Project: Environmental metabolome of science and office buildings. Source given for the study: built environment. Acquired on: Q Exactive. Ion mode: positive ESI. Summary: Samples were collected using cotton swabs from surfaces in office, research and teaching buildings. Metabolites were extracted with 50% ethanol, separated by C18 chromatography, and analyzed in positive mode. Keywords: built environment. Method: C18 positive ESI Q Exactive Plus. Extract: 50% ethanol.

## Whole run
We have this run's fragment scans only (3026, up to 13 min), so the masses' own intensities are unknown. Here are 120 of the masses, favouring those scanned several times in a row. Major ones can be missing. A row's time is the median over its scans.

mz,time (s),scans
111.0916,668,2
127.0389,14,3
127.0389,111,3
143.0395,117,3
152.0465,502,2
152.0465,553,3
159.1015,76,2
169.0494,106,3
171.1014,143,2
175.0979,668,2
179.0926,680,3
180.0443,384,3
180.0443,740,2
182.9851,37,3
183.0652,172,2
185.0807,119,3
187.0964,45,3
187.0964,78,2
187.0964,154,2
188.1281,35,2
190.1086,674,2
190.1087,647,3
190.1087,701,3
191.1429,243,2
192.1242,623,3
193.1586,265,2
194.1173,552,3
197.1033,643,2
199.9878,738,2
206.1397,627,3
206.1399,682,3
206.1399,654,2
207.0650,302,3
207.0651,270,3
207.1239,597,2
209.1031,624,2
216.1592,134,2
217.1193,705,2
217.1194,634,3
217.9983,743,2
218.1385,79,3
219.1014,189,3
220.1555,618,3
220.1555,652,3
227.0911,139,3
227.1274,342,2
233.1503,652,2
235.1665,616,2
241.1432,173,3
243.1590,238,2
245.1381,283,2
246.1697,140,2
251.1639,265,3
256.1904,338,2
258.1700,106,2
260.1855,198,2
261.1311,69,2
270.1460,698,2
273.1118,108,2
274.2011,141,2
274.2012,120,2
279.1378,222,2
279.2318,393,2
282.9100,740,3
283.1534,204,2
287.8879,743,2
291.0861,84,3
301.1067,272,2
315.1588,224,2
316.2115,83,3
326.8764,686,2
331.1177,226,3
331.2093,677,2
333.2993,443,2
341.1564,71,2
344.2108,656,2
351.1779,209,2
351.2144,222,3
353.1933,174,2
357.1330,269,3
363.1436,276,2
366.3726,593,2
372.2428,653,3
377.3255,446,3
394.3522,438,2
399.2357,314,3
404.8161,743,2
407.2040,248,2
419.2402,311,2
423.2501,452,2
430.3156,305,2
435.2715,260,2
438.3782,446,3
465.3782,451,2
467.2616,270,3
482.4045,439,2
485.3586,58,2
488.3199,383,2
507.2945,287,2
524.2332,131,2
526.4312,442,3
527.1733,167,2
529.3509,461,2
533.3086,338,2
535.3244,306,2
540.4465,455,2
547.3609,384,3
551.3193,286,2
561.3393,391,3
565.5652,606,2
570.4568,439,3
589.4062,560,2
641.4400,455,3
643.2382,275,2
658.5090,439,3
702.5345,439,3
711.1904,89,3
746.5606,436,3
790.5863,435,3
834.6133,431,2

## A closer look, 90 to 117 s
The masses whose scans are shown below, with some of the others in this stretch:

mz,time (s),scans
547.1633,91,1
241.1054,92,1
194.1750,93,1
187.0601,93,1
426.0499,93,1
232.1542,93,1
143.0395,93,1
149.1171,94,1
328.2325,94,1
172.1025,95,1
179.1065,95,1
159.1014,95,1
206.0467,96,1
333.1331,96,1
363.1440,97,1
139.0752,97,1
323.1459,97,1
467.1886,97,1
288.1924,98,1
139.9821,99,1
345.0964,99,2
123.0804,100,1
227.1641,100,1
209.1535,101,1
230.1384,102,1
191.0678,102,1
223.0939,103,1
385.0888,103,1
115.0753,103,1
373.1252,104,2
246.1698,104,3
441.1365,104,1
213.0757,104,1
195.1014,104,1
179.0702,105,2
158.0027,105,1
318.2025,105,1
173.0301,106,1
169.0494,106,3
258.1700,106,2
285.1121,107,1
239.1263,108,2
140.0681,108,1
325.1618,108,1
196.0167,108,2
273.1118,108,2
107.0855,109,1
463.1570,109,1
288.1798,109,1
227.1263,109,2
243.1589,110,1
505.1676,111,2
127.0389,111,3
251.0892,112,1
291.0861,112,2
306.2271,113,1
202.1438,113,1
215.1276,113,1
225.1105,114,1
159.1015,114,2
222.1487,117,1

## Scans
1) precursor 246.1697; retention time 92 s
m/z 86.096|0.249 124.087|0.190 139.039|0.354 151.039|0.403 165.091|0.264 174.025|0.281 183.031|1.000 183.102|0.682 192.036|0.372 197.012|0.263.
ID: Ion formula probably C12H24NO4+. Much of the strong signal is not assigned to this ion.

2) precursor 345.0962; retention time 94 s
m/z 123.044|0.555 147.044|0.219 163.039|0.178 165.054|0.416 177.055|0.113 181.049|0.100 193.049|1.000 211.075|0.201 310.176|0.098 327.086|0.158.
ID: Composition C18H17O7+; not identified further. Estimated probability 1.00.
Peaks: 327.086 = C18H15O6+ (H2O lost); 211.075 = C14H11O2+; 193.049 = C10H9O4+; 181.049 = C9H9O4+; 177.055 = C10H9O3+; 165.054 = C9H9O3+; 163.039 = C9H7O3+; 147.044 = C9H7O2+; 123.044 = C7H7O2+

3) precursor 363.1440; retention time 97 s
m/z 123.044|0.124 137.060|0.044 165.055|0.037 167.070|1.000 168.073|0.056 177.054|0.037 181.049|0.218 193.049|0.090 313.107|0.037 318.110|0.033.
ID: Composition C19H23O7+; not identified further. Estimated probability 1.00.
Peaks: 193.049 = C10H9O4+; 181.049 = C9H9O4+; 167.070 = C9H11O3+; 137.060 = C8H9O2+; 123.044 = C7H7O2+

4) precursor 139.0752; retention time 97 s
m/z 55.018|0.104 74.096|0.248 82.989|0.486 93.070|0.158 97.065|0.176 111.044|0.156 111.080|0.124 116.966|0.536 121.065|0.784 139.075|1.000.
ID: Composition C8H11O2+; not identified further. Estimated probability 0.94.
Peaks: 139.075 = C8H11O2+ precursor; 121.065 = C8H9O+ (H2O lost); 111.080 = C7H11O+ (CO lost); 111.044 = C6H7O2+ (C2H4 lost); 97.065 = C6H9O+ (C2H2O lost); 93.070 = C7H9+ (CH2O2 lost); 55.018 = C3H3O+ (C5H8O lost)

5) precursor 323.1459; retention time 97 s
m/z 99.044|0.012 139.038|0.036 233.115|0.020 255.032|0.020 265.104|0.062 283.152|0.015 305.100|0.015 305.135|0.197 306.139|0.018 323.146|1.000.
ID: C15H24NaO6+; most likely C15H24O6 as [M+Na]+. No structure assigned. Estimated probability 0.98.
Peaks: 323.146 = C15H24NaO6+ precursor; 305.135 = C15H22NaO5+ (H2O lost); 265.104 = C12H18NaO5+ (C3H6O lost); 233.115 = C12H18NaO3+ (C3H6O3 lost); 139.038 = C7H7O3+; 99.044 = C5H7O2+

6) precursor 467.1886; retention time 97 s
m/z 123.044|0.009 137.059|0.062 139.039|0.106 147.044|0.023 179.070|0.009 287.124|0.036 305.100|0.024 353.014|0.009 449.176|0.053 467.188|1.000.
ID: C21H32NaO10+; most likely C21H32O10 as [M+Na]+. No structure assigned. This ion alone may not settle the call. Estimated probability 0.72.
Peaks: 467.188 = C21H32NaO10+ precursor; 305.100 = C14H18NaO6+; 179.070 = C10H11O3+; 147.044 = C9H7O2+; 139.039 = C7H7O3+; 137.059 = C8H9O2+; 123.044 = C7H7O2+

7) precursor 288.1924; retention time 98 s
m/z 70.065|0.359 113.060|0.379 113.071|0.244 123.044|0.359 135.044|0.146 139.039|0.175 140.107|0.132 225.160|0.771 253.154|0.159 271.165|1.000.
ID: Composition C13H26N3O4+; not identified further. Estimated probability 0.94. Class: Carboxylic acids and derivatives.
Peaks: 271.165 = C13H23N2O4+ (NH3 lost); 253.154 = C13H21N2O3+ (H2O + NH3 lost); 225.160 = C12H21N2O2+ (CH5NO2 lost); 140.107 = C8H14NO+; 139.039 = C7H7O3+; 135.044 = C8H7O2+; 123.044 = C7H7O2+; 113.071 = C5H9N2O+; 113.060 = C6H9O2+; 70.065 = C4H8N+

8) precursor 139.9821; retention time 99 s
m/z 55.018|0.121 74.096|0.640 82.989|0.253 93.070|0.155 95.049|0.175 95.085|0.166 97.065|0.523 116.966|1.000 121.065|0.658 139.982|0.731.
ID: Formula: undetermined. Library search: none.

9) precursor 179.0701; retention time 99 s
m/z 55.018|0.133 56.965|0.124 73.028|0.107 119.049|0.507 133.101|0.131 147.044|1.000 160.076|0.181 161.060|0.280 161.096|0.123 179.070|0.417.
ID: Composition C10H11O3+; not identified further. Estimated probability 1.00.
Peaks: 179.070 = C10H11O3+ precursor; 161.060 = C10H9O2+ (H2O lost); 147.044 = C9H7O2+ (CH4O lost); 119.049 = C8H7O+ (C2H4O2 lost); 73.028 = C3H5O2+; 55.018 = C3H3O+

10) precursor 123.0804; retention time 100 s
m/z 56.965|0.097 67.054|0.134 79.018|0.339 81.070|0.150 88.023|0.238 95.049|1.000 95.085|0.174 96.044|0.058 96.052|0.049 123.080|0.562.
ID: C8H11O+; most likely C8H10O as [M+H]+. No structure assigned. Estimated probability 0.89.
Peaks: 95.085 = C7H11+ (CO lost); 95.049 = C6H7O+ (C2H4 lost); 81.070 = C6H9+ (C2H2O lost); 79.018 = C5H3O+ (C3H8 lost); 67.054 = C5H7+ (C3H4O lost)

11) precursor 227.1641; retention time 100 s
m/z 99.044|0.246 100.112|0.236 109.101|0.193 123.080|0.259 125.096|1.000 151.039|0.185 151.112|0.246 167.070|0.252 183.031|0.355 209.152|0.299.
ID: C13H23O3+; most likely C13H22O3 as [M+H]+. No structure assigned. Estimated probability 0.98.
Peaks: 151.112 = C10H15O+ (C3H8O2 lost); 125.096 = C8H13O+; 109.101 = C8H13+; 99.044 = C5H7O2+

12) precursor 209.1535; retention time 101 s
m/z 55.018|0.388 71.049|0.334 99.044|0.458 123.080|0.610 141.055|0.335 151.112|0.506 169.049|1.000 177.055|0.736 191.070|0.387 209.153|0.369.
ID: C13H21O2+; most likely C13H20O2 as [M+H]+. No structure assigned. Estimated probability 0.82.
Peaks: 209.153 = C13H21O2+ precursor; 151.112 = C10H15O+ (C3H6O lost); 99.044 = C5H7O2+; 71.049 = C4H7O+; 55.018 = C3H3O+

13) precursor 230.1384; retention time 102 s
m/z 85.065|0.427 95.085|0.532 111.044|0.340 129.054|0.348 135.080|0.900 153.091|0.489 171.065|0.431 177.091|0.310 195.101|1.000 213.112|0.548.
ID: Composition C11H20NO4+; not identified further. Estimated probability 1.00.
Peaks: 213.112 = C11H17O4+ (NH3 lost); 195.101 = C11H15O3+ (H2O + NH3 lost); 177.091 = C11H13O2+ (2 H2O + NH3 lost); 171.065 = C8H11O4+ (C3H9N lost); 153.091 = C9H13O2+ (C2H7NO2 lost); 135.080 = C9H11O+; 129.054 = C6H9O3+; 111.044 = C6H7O2+; 95.085 = C7H11+; 85.065 = C5H9O+

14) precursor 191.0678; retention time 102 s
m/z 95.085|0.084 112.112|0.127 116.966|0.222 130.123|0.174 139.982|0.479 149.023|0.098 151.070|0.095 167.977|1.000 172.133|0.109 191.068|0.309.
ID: Composition C9H12NaO3+; not identified further. This ion alone may not settle the call. Much of the strong signal is not assigned to this ion.

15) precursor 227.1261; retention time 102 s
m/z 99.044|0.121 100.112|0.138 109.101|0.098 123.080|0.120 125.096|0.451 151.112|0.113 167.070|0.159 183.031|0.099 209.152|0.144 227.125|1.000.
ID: Fragments with one fitting formula: 167.070 C9H11O3+, 151.112 C10H15O+, 125.096 C8H13O+, 109.101 C8H13+, 99.044 C5H7O2+. Formula: undetermined. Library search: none.

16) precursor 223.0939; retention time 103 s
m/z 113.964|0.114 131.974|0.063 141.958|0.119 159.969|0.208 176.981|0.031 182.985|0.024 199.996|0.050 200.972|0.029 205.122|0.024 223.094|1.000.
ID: Ion formula probably C10H16NaO4+. This ion alone may not settle the call.

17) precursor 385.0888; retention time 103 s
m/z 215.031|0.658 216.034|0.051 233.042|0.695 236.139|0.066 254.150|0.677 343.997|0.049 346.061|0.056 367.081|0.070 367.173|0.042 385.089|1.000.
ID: Ion formula probably C18H18NaO8+. Estimated probability 0.77.
Peaks: 385.089 = C18H18NaO8+ precursor; 233.042 = C10H10NaO5+; 215.031 = C10H8NaO4+

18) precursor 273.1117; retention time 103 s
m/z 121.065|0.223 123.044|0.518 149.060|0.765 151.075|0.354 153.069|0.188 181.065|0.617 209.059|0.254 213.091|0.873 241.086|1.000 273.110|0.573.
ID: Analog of Rhapontigenin (COc1ccc(C=Cc2cc(O)cc(O)c2)cc1O); mass difference +14.0157, +CH2. 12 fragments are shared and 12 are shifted. Formula C16H16O4, [M+H]+. The formula is firmer than the structure.
Peaks: 273.110 = C16H17O4+ precursor; 241.086 = C15H13O3+ (CH4O lost); 213.091 = C14H13O2+ (C2H4O2 lost); 209.059 = C14H9O2+; 181.065 = C13H9O+ (C3H8O3 lost); 153.069 = C12H9+; 151.075 = C9H11O2+; 149.060 = C9H9O2+; 123.044 = C7H7O2+; 121.065 = C8H9O+

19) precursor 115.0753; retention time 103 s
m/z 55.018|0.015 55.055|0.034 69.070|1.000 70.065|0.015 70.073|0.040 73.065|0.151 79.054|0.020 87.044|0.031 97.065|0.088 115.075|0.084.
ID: C6H11O2+; most likely C6H10O2 as [M+H]+. No structure assigned. Estimated probability 0.98.
Peaks: 115.075 = C6H11O2+ precursor; 97.065 = C6H9O+ (H2O lost); 73.065 = C4H9O+ (C2H2O lost); 69.070 = C5H9+ (CH2O2 lost)

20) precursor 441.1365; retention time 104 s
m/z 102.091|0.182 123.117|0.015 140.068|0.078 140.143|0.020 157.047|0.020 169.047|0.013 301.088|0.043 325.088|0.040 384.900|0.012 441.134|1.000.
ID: Fragments with one fitting formula: 140.143 C9H18N+, 123.117 C9H15+, 102.091 C5H12NO+. Formula: undetermined. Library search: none.

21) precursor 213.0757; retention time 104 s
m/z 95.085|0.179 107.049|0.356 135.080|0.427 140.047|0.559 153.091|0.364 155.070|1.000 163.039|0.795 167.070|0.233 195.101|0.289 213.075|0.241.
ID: [M+H]+ of C10H12O5; best candidate, uncertain: Danielone, COc1cc(C(=O)CO)cc(OC)c1O. Estimated probability 0.64.
Chance of each structure for C10H12O5 [M+H]+: 0.64 Danielone, COc1cc(C(=O)CO)cc(OC)c1O; 0.36 none of these
Peaks: 213.075 = C10H13O5+ precursor; 167.070 = C9H11O3+ (CH2O2 lost); 163.039 = C9H7O3+; 155.070 = C8H11O3+ (C2H2O2 lost); 140.047 = C7H8O3+•; 135.080 = C9H11O+ (CH2O4 lost); 107.049 = C7H7O+; 95.085 = C7H11+

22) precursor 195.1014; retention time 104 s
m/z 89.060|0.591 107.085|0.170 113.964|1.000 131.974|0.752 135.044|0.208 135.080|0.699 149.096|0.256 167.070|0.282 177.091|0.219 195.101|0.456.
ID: C11H15O3+; most likely C11H14O3 as [M+H]+. No structure assigned. Estimated probability 0.83.
Peaks: 195.101 = C11H15O3+ precursor; 177.091 = C11H13O2+ (H2O lost); 167.070 = C9H11O3+ (C2H4 lost); 149.096 = C10H13O+ (CH2O2 lost); 135.080 = C9H11O+ (C2H4O2 lost); 135.044 = C8H7O2+ (C3H8O lost); 107.085 = C8H11+ (C3H4O3 lost)

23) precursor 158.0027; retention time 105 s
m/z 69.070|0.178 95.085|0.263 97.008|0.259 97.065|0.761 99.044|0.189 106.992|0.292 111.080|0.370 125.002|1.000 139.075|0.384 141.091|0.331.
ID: Formula: undetermined. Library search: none.

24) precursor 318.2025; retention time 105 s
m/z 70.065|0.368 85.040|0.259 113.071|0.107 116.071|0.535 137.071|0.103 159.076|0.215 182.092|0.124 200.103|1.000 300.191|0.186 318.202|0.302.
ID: Ion formula probably C14H28N3O5+. Estimated probability 0.51.
Peaks: 318.202 = C14H28N3O5+ precursor; 300.191 = C14H26N3O4+ (H2O lost); 200.103 = C8H14N3O3+; 159.076 = C6H11N2O3+; 137.071 = C7H9N2O+; 116.071 = C5H10NO2+; 113.071 = C5H9N2O+; 85.040 = C3H5N2O+; 70.065 = C4H8N+

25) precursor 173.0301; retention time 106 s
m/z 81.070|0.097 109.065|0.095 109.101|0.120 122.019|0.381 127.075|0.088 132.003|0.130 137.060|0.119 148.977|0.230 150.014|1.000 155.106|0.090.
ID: Formula: undetermined. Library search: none.

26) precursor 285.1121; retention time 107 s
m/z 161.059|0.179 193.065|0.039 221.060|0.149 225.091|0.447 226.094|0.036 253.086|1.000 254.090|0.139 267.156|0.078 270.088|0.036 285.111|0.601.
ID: Composition C17H17O4+; not identified further. Estimated probability 1.00.
Peaks: 285.111 = C17H17O4+ precursor; 253.086 = C16H13O3+ (CH4O lost); 225.091 = C15H13O2+ (C2H4O2 lost); 221.060 = C15H9O2+; 161.059 = C10H9O2+

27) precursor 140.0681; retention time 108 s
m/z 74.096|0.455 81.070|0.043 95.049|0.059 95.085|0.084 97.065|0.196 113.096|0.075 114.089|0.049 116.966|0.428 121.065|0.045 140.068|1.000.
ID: Ion formula probably C5H11NNaO2+. This spectrum alone may not be enough to confirm it.

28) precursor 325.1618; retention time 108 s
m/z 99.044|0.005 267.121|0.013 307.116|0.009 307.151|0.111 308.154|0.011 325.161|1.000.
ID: C15H26NaO6+; most likely C15H26O6 as [M+Na]+. No structure assigned. Estimated probability 0.72.
Chance of each structure for C15H26O6 [M+Na]+: 0.28 CC(=O)CC1OCC(CC2OC2C(C)C(C)O)C(O)C1O; 0.72 none of these
Peaks: 325.161 = C15H26NaO6+ precursor; 307.151 = C15H24NaO5+ (H2O lost); 267.121 = C12H20NaO5+ (C3H6O lost); 99.044 = C5H7O2+

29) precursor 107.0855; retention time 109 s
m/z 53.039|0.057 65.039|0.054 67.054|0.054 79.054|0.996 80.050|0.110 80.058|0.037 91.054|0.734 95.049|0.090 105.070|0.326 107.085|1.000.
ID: Composition C8H11+; not identified further. Possibly formed in the source. Estimated probability 1.00.
Peaks: 107.085 = C8H11+ precursor; 91.054 = C7H7+ (CH4 lost); 79.054 = C6H7+ (C2H4 lost); 67.054 = C5H7+ (C3H4 lost); 65.039 = C5H5+ (C3H6 lost); 53.039 = C4H5+ (C4H6 lost)

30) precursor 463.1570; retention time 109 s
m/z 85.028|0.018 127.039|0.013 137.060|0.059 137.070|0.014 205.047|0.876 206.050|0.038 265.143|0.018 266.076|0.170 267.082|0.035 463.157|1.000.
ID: C21H28NaO10+; most likely C21H28O10 as [M+Na]+. No structure assigned. Estimated probability 0.90.
Chance of each structure for C21H28O10 [M+Na]+: 0.39 COc1cc(C(O)C(CO)Oc2c(OC)cc(C(O)C(O)CO)cc2OC)ccc1O; 0.61 none of these
Peaks: 463.157 = C21H28NaO10+ precursor; 266.076 = C11H15NaO6+•; 205.047 = C9H10NaO4+; 137.060 = C8H9O2+

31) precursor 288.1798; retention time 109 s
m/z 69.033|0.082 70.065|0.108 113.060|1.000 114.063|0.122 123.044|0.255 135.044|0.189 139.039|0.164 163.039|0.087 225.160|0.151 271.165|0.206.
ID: C14H26NO5+; most likely C14H22O5 as [M+NH4]+. No structure assigned. Estimated probability 0.76.
Peaks: 139.039 = C7H7O3+; 135.044 = C8H7O2+; 123.044 = C7H7O2+; 113.060 = C6H9O2+; 69.033 = C4H5O+

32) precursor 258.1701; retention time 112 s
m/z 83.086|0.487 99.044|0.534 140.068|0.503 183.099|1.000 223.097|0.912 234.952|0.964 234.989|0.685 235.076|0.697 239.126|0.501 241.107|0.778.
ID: Ion formula probably C13H24NO4+.

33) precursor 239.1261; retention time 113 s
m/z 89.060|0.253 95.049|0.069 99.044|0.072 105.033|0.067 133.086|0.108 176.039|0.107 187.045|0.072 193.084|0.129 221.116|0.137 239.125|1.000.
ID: Losses from the precursor: H2O to 221.116, C2H6O to 193.084. Fragments with one fitting formula: 133.086 C6H13O3+, 99.044 C5H7O2+, 95.049 C6H7O+, 89.060 C4H9O2+. Formula: undetermined. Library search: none.

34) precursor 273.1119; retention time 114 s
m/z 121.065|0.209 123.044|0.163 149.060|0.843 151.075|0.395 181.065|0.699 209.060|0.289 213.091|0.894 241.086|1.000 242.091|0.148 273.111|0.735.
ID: Level 3: related to the [M+H]+ ion of Rhapontigenin, COc1ccc(C=Cc2cc(O)cc(O)c2)cc1O, with +CH2 (+14.0157 Da). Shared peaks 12, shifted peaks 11. That gives C16H16O4 ([M+H]+). The scaffold is a hypothesis.
Peaks: 273.111 = C16H17O4+ precursor; 241.086 = C15H13O3+ (CH4O lost); 213.091 = C14H13O2+ (C2H4O2 lost); 209.060 = C14H9O2+; 181.065 = C13H9O+ (C3H8O3 lost); 151.075 = C9H11O2+; 149.060 = C9H9O2+; 123.044 = C7H7O2+; 121.065 = C8H9O+

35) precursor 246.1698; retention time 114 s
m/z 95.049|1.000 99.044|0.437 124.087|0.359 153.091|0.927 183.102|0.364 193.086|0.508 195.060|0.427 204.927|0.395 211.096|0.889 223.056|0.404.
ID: Comes out with scan 19, and together they fit one molecule, C6H10O2, as [M+H]+ there and [2M+NH4]+ here. So this ion is probably C12H24NO4+.
Peaks: 183.102 = C10H15O3+; 153.091 = C9H13O2+; 99.044 = C5H7O2+; 95.049 = C6H7O+

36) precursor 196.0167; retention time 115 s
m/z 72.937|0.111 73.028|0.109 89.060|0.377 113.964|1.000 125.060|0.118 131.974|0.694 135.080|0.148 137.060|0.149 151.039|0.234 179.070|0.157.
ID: Probably not a sample metabolite as such: iron adduct ion, FeC6H10N3O+. Estimated probability 0.52.

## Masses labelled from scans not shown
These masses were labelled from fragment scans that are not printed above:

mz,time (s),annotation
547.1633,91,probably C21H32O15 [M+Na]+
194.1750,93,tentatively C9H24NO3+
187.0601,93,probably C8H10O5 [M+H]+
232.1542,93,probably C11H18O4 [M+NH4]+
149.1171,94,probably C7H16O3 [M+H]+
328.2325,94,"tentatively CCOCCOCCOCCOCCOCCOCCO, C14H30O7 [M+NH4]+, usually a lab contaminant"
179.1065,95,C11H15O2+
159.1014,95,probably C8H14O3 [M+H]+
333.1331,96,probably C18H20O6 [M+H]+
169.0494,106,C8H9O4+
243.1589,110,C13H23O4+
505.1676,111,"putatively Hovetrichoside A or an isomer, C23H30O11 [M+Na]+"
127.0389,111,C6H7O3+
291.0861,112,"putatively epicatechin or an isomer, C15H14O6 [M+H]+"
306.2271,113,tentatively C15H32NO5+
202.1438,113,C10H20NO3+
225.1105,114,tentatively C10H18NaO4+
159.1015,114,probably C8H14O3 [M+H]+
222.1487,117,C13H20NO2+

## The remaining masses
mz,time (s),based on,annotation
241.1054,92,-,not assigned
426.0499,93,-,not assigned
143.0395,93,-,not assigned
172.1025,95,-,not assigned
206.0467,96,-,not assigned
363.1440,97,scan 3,C19H23O7+
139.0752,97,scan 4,C8H11O2+
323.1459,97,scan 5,probably C15H24O6 [M+Na]+
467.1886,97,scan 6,probably C21H32O10 [M+Na]+
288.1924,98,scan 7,C13H26N3O4+
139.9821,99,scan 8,not assigned
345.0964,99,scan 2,C18H17O7+
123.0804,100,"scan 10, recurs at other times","probably C8H10O [M+H]+ (perhaps background, or a peak's tail)"
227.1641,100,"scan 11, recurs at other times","probably C13H22O3 [M+H]+ (perhaps background, or a peak's tail)"
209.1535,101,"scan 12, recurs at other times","probably C13H20O2 [M+H]+ (perhaps background, or a peak's tail)"
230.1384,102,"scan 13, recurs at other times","C11H20NO4+ (perhaps background, or a peak's tail)"
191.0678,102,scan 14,probably C9H12NaO3+ (the spectrum may be mixed)
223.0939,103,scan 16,tentatively C10H16NaO4+
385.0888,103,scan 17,tentatively C18H18NaO8+
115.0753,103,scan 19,probably C6H10O2 [M+H]+
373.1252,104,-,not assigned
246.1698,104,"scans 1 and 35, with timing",probably [2M+NH4]+ of the molecule that gives 115.0753 (C6H10O2)
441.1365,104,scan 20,not assigned
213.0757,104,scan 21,"tentatively Danielone, C10H12O5 [M+H]+"
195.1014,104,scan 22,probably C11H14O3 [M+H]+
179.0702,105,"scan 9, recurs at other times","C10H11O3+ (perhaps background, or a peak's tail)"
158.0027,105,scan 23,not assigned
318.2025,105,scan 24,tentatively C14H28N3O5+
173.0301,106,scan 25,not assigned
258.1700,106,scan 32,tentatively C13H24NO4+
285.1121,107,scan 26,C17H17O4+
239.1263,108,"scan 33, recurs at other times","not assigned (perhaps background, or a peak's tail)"
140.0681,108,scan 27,tentatively C5H11NNaO2+
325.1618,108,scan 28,probably C15H26O6 [M+Na]+
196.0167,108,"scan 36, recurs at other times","probably an iron adduct ion (perhaps background, or a peak's tail)"
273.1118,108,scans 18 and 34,probably C16H16O4 [M+H]+
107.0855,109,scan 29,C8H11+
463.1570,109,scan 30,probably C21H28O10 [M+Na]+
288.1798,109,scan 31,probably C14H22O5 [M+NH4]+
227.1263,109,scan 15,not assigned
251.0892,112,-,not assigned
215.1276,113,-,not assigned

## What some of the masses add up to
- At 103 s, 2 masses probably come from one molecule, C6H10O2: 115.0753 [M+H]+ and 246.1698 [2M+NH4]+.